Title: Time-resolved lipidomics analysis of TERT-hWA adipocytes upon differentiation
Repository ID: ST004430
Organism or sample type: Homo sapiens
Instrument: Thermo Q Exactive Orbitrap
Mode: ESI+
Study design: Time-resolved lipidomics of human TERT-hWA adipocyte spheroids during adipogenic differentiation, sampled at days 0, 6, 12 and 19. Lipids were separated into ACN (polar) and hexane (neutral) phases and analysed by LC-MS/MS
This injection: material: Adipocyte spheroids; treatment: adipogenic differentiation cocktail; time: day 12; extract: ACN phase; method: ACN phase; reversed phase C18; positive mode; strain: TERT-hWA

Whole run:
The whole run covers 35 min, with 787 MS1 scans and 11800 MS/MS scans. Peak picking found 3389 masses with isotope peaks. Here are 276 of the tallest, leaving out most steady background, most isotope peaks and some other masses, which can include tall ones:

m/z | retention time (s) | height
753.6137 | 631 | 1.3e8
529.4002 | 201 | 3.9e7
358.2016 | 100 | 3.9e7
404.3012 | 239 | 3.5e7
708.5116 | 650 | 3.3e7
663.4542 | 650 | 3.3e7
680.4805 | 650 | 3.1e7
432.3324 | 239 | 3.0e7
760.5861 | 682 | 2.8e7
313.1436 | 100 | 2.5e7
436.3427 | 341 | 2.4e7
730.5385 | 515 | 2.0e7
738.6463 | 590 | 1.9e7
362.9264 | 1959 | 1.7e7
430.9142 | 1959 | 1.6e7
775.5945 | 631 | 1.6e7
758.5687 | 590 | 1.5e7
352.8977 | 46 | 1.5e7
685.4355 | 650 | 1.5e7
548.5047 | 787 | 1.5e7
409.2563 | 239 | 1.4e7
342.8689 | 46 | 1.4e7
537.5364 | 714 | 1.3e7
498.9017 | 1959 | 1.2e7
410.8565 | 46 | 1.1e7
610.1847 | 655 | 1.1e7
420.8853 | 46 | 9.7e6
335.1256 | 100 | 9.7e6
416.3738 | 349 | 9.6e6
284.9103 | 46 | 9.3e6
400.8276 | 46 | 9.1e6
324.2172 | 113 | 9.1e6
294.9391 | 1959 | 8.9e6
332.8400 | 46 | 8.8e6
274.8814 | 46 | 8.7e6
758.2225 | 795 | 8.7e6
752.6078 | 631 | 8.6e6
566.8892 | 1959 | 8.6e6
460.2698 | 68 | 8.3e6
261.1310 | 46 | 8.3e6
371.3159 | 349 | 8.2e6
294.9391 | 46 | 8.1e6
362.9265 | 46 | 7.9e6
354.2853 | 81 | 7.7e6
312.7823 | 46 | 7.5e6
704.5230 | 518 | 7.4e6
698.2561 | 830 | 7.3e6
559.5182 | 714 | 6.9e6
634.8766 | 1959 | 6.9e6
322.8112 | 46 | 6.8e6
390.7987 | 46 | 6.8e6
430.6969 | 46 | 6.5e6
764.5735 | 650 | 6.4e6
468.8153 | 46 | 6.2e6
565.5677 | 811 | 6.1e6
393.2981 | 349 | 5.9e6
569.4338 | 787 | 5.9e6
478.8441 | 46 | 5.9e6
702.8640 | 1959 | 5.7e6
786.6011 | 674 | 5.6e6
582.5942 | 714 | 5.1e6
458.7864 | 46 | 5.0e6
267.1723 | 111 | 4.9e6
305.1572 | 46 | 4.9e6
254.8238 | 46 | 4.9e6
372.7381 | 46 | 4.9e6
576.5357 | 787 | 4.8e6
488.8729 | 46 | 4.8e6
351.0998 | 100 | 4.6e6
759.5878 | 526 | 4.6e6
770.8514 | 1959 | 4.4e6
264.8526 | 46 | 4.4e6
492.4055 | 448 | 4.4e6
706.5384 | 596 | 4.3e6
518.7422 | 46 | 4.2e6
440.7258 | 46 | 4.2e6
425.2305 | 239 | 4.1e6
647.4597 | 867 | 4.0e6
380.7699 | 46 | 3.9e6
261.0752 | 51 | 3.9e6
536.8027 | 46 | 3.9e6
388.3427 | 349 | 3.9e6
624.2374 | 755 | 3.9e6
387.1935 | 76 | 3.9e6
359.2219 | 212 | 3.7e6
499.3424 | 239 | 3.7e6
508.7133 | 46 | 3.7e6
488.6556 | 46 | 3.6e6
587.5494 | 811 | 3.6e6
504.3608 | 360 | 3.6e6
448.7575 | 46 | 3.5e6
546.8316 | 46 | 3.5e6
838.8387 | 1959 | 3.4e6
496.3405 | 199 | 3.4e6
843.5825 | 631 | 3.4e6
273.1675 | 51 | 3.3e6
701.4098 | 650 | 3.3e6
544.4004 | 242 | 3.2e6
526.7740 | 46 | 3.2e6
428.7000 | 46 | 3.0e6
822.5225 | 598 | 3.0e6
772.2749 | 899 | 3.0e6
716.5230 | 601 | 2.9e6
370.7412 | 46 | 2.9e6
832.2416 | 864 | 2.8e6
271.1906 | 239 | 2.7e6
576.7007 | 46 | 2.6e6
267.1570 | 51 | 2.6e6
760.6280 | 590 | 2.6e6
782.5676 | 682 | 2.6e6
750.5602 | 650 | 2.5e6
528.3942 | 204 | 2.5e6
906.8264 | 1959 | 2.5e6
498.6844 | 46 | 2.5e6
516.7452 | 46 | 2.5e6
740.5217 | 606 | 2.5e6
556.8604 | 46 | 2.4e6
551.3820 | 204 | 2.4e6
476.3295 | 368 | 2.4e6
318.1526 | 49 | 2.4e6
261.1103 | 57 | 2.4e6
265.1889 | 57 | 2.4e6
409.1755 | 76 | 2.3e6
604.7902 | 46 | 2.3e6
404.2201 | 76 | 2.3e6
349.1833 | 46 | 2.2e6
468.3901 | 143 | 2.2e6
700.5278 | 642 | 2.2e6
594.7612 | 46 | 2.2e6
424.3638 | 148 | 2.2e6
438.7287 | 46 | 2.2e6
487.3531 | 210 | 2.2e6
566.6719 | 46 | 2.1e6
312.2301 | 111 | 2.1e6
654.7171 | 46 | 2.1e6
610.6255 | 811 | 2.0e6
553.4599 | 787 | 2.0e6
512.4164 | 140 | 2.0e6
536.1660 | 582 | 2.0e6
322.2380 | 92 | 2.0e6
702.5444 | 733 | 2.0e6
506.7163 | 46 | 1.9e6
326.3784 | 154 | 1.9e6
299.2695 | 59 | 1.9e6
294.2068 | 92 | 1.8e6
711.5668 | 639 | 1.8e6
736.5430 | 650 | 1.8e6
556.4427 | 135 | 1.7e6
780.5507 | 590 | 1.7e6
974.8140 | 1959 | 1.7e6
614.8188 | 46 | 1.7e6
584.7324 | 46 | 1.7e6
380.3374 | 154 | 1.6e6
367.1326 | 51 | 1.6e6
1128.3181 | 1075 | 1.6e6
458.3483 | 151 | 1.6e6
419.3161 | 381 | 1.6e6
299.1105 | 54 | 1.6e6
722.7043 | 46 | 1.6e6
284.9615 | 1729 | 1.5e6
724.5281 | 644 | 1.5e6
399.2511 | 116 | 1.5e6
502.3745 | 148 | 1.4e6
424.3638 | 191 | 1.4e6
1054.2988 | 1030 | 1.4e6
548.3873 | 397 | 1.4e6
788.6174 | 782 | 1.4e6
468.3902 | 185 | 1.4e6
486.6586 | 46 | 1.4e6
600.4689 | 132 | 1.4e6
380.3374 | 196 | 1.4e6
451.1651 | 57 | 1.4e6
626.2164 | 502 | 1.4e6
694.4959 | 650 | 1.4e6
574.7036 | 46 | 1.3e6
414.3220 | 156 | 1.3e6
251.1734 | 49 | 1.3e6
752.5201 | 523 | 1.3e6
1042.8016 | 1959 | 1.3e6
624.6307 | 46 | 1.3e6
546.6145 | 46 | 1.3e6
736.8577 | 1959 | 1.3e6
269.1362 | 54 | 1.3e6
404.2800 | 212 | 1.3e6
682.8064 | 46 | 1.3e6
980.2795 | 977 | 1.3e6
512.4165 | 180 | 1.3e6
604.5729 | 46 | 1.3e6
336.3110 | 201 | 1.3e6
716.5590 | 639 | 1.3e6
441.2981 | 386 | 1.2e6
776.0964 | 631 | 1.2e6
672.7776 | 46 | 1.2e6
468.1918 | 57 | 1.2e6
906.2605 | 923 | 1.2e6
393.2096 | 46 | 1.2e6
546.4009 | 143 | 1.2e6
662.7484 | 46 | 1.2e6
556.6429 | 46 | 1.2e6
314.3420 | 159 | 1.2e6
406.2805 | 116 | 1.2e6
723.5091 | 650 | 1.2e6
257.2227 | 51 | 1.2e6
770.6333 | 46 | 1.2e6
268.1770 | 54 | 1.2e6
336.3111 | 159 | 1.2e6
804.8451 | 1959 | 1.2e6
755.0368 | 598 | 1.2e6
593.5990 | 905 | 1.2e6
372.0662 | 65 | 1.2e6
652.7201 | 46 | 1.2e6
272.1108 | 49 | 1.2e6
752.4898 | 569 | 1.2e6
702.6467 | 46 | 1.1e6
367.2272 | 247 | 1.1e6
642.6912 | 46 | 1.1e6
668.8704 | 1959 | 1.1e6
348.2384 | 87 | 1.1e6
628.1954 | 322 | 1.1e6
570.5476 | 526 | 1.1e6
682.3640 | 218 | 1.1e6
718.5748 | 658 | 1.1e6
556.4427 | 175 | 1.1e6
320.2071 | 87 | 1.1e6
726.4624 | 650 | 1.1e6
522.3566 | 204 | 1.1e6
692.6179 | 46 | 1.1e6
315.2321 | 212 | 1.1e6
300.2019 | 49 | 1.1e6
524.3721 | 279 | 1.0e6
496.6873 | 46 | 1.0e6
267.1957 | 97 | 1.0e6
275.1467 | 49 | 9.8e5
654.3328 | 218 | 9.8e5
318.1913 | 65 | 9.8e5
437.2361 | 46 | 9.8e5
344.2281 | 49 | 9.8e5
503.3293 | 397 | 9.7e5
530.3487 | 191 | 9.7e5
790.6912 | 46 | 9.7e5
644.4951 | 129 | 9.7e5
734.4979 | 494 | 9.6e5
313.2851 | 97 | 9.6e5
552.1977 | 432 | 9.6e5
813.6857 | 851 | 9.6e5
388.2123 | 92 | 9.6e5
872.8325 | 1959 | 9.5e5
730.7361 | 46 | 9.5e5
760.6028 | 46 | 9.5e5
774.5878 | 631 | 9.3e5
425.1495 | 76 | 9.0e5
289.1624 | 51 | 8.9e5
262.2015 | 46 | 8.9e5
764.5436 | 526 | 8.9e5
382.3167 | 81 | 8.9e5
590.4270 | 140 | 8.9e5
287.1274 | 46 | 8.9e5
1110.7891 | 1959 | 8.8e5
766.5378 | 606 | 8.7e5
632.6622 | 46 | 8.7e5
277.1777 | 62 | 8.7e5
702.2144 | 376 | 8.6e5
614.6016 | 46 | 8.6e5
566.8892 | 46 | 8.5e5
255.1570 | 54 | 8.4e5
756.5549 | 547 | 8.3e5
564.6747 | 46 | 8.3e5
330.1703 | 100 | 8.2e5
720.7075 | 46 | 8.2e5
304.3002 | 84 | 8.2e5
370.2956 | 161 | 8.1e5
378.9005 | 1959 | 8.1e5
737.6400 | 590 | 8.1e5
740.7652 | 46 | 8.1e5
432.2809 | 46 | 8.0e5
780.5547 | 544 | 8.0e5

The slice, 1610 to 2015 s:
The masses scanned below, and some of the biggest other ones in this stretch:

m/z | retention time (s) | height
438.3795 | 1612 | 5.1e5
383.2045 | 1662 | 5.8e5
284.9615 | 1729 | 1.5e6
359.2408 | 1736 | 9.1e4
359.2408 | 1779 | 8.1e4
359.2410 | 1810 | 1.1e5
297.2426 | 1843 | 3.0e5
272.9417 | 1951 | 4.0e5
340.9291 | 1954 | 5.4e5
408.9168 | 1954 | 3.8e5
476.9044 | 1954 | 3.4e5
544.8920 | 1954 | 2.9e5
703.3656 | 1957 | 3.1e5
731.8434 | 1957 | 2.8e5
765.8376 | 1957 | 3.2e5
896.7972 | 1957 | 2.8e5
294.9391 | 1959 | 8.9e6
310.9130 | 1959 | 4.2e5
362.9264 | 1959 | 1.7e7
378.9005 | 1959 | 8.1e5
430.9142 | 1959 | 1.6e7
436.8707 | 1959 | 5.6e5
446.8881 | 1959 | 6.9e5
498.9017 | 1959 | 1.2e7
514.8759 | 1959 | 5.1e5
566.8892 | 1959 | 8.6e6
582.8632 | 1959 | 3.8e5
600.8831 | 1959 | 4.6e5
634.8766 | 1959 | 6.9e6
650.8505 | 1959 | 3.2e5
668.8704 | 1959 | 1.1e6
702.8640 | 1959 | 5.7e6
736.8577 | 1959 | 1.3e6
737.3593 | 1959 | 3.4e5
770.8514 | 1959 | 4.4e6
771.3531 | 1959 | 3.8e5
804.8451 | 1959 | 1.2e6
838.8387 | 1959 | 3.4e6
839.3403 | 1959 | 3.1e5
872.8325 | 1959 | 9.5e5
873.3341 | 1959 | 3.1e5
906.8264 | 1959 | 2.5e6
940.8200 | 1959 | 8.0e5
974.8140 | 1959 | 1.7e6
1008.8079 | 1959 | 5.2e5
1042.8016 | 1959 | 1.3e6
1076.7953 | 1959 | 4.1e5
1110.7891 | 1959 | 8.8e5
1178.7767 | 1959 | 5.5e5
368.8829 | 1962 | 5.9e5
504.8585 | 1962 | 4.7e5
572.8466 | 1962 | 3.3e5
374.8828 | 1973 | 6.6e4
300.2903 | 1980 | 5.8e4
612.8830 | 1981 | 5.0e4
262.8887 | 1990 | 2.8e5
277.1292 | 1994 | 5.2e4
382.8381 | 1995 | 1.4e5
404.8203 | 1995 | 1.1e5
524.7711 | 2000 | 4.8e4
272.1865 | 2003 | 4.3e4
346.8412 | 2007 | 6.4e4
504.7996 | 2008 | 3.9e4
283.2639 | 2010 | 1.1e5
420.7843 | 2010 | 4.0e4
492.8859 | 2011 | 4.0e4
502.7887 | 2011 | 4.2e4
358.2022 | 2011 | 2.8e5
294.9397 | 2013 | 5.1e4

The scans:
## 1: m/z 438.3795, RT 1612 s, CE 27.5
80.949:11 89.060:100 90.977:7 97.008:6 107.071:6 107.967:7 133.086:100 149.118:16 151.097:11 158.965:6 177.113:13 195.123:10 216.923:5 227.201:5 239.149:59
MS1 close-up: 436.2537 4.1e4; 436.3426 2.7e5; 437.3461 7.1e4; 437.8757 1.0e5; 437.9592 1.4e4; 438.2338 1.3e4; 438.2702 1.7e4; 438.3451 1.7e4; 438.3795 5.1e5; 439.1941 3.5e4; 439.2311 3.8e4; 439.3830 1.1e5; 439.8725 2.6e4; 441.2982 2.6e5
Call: Ion C23H52NO6+, likely [M+NH4]+ of C23H48O6; structure open.
Possible structures for C23H48O6 [M+NH4]+ (probability): 2-[2-[2-[2-(2-tridecoxyethoxy)ethoxy]ethoxy]ethoxy]ethanol, CCCCCCCCCCCCCOCCOCCOCCOCCOCCO: 0.13; CCCCCCCCCCCC(C)OCCOCCOCCOCCOCCO (in silico): 0.08; CCCCCCCC(CCCCC)OCCOCCOCCOCCOCCO: 0.03; none of these: 0.76
Peak assignments: 239.149: C10H23O6+; 227.201: C14H27O2+; 195.123: C8H19O5+; 151.097: C6H15O4+; 149.118: C7H17O3+; 107.071: C4H11O3+

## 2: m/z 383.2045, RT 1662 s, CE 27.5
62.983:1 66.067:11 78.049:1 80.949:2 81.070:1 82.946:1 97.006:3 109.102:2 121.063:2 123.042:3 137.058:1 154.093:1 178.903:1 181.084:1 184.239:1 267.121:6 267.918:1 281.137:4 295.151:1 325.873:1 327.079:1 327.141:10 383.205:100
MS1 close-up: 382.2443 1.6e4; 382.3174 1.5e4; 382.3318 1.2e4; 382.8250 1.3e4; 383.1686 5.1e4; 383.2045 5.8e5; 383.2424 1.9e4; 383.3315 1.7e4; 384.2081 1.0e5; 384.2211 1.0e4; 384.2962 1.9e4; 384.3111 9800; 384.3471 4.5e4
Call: Ion formula C18H32NaO7+; adduct and structure open.
Peak assignments: 383.205: C18H32NaO7+ precursor; 327.141: C14H24NaO7+; 281.137: C13H22NaO5+; 267.121: C12H20NaO5+; 181.084: C8H14NaO3+; 137.058: C6H10NaO2+; 123.042: C5H8NaO2+; 121.063: C6H10NaO+; 109.102: C8H13+; 81.070: C6H9+

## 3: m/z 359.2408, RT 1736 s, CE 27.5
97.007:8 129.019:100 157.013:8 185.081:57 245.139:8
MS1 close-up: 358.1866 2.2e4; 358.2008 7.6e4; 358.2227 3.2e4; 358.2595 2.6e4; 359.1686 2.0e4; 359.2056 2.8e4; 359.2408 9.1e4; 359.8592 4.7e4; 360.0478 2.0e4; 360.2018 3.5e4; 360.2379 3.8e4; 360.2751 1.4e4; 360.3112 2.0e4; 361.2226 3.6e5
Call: Tentative composition C17H36NaO6+. Another ion of the same compound would help confirm this.

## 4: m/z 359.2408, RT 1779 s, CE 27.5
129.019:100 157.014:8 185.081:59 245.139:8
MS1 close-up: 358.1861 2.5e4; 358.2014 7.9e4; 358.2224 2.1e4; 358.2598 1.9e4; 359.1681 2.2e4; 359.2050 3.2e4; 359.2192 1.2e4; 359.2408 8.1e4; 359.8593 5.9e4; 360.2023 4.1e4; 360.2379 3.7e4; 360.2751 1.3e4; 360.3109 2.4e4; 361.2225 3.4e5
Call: Tentative composition C17H36NaO6+. Another ion of the same compound would help confirm this.

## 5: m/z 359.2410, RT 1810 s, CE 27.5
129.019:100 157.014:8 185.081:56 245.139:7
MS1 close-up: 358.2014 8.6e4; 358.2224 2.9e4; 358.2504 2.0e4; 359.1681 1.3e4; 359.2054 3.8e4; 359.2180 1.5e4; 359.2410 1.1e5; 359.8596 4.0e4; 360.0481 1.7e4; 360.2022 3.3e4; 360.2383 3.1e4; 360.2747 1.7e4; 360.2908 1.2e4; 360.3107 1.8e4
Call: Tentative composition C17H36NaO6+. Another ion of the same compound would help confirm this.

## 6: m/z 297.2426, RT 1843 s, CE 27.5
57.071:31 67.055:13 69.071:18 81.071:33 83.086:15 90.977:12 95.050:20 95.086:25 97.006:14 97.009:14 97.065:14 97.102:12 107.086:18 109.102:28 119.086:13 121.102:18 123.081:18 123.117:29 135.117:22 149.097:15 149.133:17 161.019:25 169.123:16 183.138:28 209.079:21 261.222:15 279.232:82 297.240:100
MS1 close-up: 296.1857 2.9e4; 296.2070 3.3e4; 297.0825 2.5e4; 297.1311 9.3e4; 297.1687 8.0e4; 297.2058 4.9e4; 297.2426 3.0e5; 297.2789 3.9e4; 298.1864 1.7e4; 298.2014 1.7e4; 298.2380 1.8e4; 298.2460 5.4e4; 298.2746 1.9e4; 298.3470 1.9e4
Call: Mass differences fit H2O to 279.232. By mass alone: 169.123 C10H17O2+, 149.133 C11H17+, 135.117 C10H15+, 123.117 C9H15+, 123.081 C8H11O+, 121.102 C9H13+, 109.102 C8H13+, 107.086 C8H11+, 97.102 C7H13+, 97.065 C6H9O+, 95.086 C7H11+, 95.050 C6H7O+, 83.086 C6H11+, 81.071 C6H9+. No formula scored well. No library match. The spectrum may be mixed.

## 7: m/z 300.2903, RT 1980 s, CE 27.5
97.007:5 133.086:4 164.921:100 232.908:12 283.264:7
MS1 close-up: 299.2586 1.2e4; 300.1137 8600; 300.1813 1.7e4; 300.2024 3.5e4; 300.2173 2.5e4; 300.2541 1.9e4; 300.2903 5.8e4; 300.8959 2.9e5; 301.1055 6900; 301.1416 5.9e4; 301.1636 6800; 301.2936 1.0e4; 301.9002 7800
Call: Tentative composition C18H38NO2+. Some main peaks are unassigned, so the spectrum may be mixed. The spectrum may be mixed.

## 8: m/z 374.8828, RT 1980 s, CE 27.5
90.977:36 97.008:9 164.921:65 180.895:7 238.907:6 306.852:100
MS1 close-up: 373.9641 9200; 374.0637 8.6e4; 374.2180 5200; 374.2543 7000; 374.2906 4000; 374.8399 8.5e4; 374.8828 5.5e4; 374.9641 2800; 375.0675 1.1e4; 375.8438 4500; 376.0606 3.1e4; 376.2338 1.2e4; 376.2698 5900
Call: Reads as inorganic or metal-containing ion. The spectrum may be mixed.

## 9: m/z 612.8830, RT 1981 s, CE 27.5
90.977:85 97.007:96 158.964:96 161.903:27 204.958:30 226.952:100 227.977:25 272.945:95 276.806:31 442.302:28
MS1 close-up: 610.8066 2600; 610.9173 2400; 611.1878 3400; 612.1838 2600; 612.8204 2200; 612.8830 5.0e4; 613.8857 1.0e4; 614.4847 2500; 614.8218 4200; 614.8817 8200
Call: Reads as inorganic or metal-containing ion.

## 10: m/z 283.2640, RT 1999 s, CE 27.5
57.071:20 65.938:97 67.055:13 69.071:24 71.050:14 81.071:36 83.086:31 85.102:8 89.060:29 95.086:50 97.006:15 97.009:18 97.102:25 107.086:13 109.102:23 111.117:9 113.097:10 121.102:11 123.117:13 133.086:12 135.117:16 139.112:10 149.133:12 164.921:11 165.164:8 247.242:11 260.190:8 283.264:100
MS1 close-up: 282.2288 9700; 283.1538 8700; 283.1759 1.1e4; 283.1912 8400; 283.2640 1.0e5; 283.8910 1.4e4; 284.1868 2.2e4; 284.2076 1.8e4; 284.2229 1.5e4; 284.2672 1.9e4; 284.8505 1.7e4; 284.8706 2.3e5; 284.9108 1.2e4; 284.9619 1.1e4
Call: Ion C18H35O2+, likely [M+H]+ of C18H34O2; structure open.
Peak assignments: 283.264: C18H35O2+ precursor; 247.242: C18H31+; 165.164: C12H21+; 149.133: C11H17+; 139.112: C9H15O+; 135.117: C10H15+; 123.117: C9H15+; 121.102: C9H13+; 113.097: C7H13O+; 111.117: C8H15+; 109.102: C8H13+; 107.086: C8H11+; 97.102: C7H13+; 95.086: C7H11+; 85.102: C6H13+; 83.086: C6H11+; 81.071: C6H9+; 71.050: C4H7O+; 69.071: C5H9+; 67.055: C5H7+; 57.071: C4H9+

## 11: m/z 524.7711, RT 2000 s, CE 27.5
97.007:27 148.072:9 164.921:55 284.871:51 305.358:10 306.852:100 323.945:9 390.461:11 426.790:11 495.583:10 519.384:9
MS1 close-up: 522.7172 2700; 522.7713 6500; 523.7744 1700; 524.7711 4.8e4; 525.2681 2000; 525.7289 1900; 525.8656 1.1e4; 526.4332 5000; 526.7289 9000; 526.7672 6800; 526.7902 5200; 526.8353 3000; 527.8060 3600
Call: Reads as inorganic or metal-containing ion.

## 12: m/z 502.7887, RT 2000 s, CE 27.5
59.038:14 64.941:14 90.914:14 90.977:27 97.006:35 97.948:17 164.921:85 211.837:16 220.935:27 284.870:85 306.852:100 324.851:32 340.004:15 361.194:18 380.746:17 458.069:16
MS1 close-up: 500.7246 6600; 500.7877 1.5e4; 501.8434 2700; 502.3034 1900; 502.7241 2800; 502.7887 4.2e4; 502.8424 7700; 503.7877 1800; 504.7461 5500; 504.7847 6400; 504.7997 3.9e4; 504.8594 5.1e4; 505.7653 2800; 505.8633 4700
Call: Reads as inorganic or metal-containing ion.

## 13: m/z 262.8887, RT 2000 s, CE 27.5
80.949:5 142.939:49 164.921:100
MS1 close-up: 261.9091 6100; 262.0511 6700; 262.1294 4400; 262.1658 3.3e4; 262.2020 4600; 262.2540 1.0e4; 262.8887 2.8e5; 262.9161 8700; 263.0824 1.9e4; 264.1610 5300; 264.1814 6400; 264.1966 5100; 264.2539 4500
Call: Reads as inorganic or metal-containing ion.

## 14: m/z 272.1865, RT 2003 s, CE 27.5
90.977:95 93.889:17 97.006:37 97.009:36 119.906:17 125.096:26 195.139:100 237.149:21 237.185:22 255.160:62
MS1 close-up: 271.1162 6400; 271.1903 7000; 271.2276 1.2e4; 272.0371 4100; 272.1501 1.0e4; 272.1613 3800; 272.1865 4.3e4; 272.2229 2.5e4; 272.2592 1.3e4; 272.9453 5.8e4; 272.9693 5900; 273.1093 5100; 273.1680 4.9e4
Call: Mass differences fit NH3 to 255.160. By mass alone: 125.096 C8H13O+. No formula scored well. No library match. The spectrum may be mixed.

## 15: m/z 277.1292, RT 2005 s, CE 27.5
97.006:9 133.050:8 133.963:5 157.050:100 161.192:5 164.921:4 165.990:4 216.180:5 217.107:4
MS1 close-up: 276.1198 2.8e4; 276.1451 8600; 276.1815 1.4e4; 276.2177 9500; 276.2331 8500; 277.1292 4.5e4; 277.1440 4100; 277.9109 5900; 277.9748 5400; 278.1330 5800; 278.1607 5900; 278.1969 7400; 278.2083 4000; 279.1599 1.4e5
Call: [M+H]+ of C12H20O7, probably Triethyl citrate, CCOC(=O)CC(O)(CC(=O)OCC)C(=O)OCC.
Possible structures for C12H20O7 [M+H]+ (probability): Triethyl citrate, CCOC(=O)CC(O)(CC(=O)OCC)C(=O)OCC: 0.83; none of these: 0.17
Peak assignments: 217.107: C10H17O5+; 157.050: C7H9O4+; 133.050: C5H9O4+

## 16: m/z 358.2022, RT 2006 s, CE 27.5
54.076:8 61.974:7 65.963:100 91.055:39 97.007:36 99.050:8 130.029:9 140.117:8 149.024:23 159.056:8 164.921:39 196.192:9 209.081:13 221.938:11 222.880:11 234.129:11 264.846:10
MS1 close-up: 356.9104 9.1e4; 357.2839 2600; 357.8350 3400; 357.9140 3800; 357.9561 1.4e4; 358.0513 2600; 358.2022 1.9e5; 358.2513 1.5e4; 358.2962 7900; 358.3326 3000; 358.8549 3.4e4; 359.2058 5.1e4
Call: Tentative composition C21H28NO4+. This scan alone may not settle the call. Some main peaks are unassigned, so the spectrum may be mixed.

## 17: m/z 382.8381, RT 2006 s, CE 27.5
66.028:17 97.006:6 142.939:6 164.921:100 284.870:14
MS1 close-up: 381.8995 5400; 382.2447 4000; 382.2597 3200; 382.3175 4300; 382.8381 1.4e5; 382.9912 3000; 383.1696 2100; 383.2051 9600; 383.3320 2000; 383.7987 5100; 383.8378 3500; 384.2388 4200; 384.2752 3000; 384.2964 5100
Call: Reads as inorganic or metal-containing ion.

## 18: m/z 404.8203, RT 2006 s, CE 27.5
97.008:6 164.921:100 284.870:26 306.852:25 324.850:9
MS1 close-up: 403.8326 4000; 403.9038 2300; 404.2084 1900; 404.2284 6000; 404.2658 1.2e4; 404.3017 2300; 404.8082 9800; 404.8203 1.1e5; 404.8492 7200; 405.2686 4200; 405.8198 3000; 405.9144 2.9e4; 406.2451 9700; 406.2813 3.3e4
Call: Reads as inorganic or metal-containing ion.

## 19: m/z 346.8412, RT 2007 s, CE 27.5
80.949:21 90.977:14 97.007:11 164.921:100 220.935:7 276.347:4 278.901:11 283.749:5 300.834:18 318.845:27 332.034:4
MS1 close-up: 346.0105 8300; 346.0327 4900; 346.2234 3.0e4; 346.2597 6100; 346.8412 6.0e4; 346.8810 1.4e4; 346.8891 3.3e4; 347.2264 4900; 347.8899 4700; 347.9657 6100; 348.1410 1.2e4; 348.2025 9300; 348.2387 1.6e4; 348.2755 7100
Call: Reads as inorganic or metal-containing ion.

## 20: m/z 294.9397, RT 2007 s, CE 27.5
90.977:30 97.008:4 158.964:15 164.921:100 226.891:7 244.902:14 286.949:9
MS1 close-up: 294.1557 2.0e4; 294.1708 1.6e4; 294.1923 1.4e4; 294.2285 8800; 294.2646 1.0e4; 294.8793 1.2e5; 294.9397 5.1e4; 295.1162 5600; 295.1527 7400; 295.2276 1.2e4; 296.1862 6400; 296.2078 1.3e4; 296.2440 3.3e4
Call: Reads as salt cluster ion. This scan alone may not settle the call. The spectrum may be mixed.

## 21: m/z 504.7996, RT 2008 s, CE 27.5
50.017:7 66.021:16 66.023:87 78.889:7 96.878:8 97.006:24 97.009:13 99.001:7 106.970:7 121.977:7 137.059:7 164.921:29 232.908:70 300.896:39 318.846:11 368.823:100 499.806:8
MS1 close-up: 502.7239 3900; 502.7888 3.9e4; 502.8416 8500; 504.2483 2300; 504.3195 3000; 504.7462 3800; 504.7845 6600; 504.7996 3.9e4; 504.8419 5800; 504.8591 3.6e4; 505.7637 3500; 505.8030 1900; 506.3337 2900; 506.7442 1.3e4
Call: Reads as inorganic or metal-containing ion. The spectrum may be mixed.

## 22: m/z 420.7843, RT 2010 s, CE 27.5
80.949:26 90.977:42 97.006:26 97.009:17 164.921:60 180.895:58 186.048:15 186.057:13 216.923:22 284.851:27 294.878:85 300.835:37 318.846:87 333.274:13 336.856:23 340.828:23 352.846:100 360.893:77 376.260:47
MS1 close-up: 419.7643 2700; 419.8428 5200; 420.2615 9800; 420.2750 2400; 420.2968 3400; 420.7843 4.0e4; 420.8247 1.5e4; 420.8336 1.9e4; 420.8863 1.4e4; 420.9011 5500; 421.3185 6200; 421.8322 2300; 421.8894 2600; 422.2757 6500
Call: Reads as inorganic or metal-containing ion. The spectrum may be mixed.

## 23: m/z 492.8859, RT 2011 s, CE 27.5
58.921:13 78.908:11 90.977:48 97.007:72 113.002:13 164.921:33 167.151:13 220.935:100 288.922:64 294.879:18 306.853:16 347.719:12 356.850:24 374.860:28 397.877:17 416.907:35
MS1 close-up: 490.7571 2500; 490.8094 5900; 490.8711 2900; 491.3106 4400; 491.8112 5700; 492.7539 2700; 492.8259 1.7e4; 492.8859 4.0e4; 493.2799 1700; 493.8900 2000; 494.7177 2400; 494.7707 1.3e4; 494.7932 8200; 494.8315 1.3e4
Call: Reads as inorganic or metal-containing ion.

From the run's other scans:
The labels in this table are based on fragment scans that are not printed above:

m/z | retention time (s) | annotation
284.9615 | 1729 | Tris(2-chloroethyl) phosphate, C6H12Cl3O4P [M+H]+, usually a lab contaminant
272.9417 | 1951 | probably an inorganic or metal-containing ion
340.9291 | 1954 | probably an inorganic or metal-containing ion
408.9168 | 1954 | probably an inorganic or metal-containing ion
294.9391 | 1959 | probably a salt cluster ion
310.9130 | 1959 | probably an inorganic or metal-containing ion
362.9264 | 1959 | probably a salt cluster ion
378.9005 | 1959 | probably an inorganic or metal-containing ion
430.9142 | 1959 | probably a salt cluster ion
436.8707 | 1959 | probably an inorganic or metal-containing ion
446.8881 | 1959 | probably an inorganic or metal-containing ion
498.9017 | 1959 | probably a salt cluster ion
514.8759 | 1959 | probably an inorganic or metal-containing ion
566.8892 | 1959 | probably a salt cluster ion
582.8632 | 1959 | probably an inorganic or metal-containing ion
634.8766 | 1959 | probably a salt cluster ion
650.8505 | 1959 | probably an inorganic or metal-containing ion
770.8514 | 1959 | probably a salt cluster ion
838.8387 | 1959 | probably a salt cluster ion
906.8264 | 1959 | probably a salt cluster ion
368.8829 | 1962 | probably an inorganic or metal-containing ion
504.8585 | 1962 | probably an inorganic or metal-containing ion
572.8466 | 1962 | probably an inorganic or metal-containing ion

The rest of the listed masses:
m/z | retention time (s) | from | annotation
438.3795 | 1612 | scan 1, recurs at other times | probably C23H48O6 [M+NH4]+ (perhaps background, or a peak's tail)
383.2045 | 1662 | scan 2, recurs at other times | C18H32NaO7+ (perhaps background, or a peak's tail)
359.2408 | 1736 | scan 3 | tentatively C17H36NaO6+
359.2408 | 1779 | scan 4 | tentatively C17H36NaO6+
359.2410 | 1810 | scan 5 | tentatively C17H36NaO6+
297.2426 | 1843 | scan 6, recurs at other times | unknown (perhaps background, or a peak's tail)
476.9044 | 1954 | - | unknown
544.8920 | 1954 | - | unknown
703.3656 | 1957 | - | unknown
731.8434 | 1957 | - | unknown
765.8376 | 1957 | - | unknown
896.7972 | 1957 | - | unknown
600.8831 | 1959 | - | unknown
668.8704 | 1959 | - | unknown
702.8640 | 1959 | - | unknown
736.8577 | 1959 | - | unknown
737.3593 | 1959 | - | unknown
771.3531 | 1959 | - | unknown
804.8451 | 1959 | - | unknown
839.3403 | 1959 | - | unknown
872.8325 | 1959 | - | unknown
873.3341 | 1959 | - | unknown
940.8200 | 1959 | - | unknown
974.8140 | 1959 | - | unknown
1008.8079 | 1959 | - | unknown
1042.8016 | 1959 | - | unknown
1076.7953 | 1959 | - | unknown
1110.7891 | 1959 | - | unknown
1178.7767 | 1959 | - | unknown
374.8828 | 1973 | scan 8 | probably an inorganic or metal-containing ion
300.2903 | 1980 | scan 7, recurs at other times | tentatively C18H38NO2+ (the spectrum may be mixed) (perhaps background, or a peak's tail)
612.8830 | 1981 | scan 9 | probably an inorganic or metal-containing ion
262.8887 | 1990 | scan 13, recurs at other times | probably an inorganic or metal-containing ion (perhaps background, or a peak's tail)
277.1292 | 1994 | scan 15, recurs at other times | likely Triethyl citrate, C12H20O7 [M+H]+, usually a lab contaminant (perhaps background, or a peak's tail)
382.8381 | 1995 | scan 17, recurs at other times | probably an inorganic or metal-containing ion (perhaps background, or a peak's tail)
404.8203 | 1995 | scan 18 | probably an inorganic or metal-containing ion
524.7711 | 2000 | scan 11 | probably an inorganic or metal-containing ion
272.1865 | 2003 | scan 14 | unknown
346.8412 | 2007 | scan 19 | probably an inorganic or metal-containing ion
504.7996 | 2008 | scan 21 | probably an inorganic or metal-containing ion
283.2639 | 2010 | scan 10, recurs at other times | probably C18H34O2 [M+H]+ (perhaps background, or a peak's tail)
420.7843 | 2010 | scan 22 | probably an inorganic or metal-containing ion
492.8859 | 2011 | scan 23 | probably an inorganic or metal-containing ion
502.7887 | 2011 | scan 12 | probably an inorganic or metal-containing ion
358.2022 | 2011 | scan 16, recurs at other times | tentatively C21H28NO4+ (the spectrum may be mixed) (perhaps background, or a peak's tail)
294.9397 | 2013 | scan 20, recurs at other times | probably a salt cluster ion (perhaps background, or a peak's tail)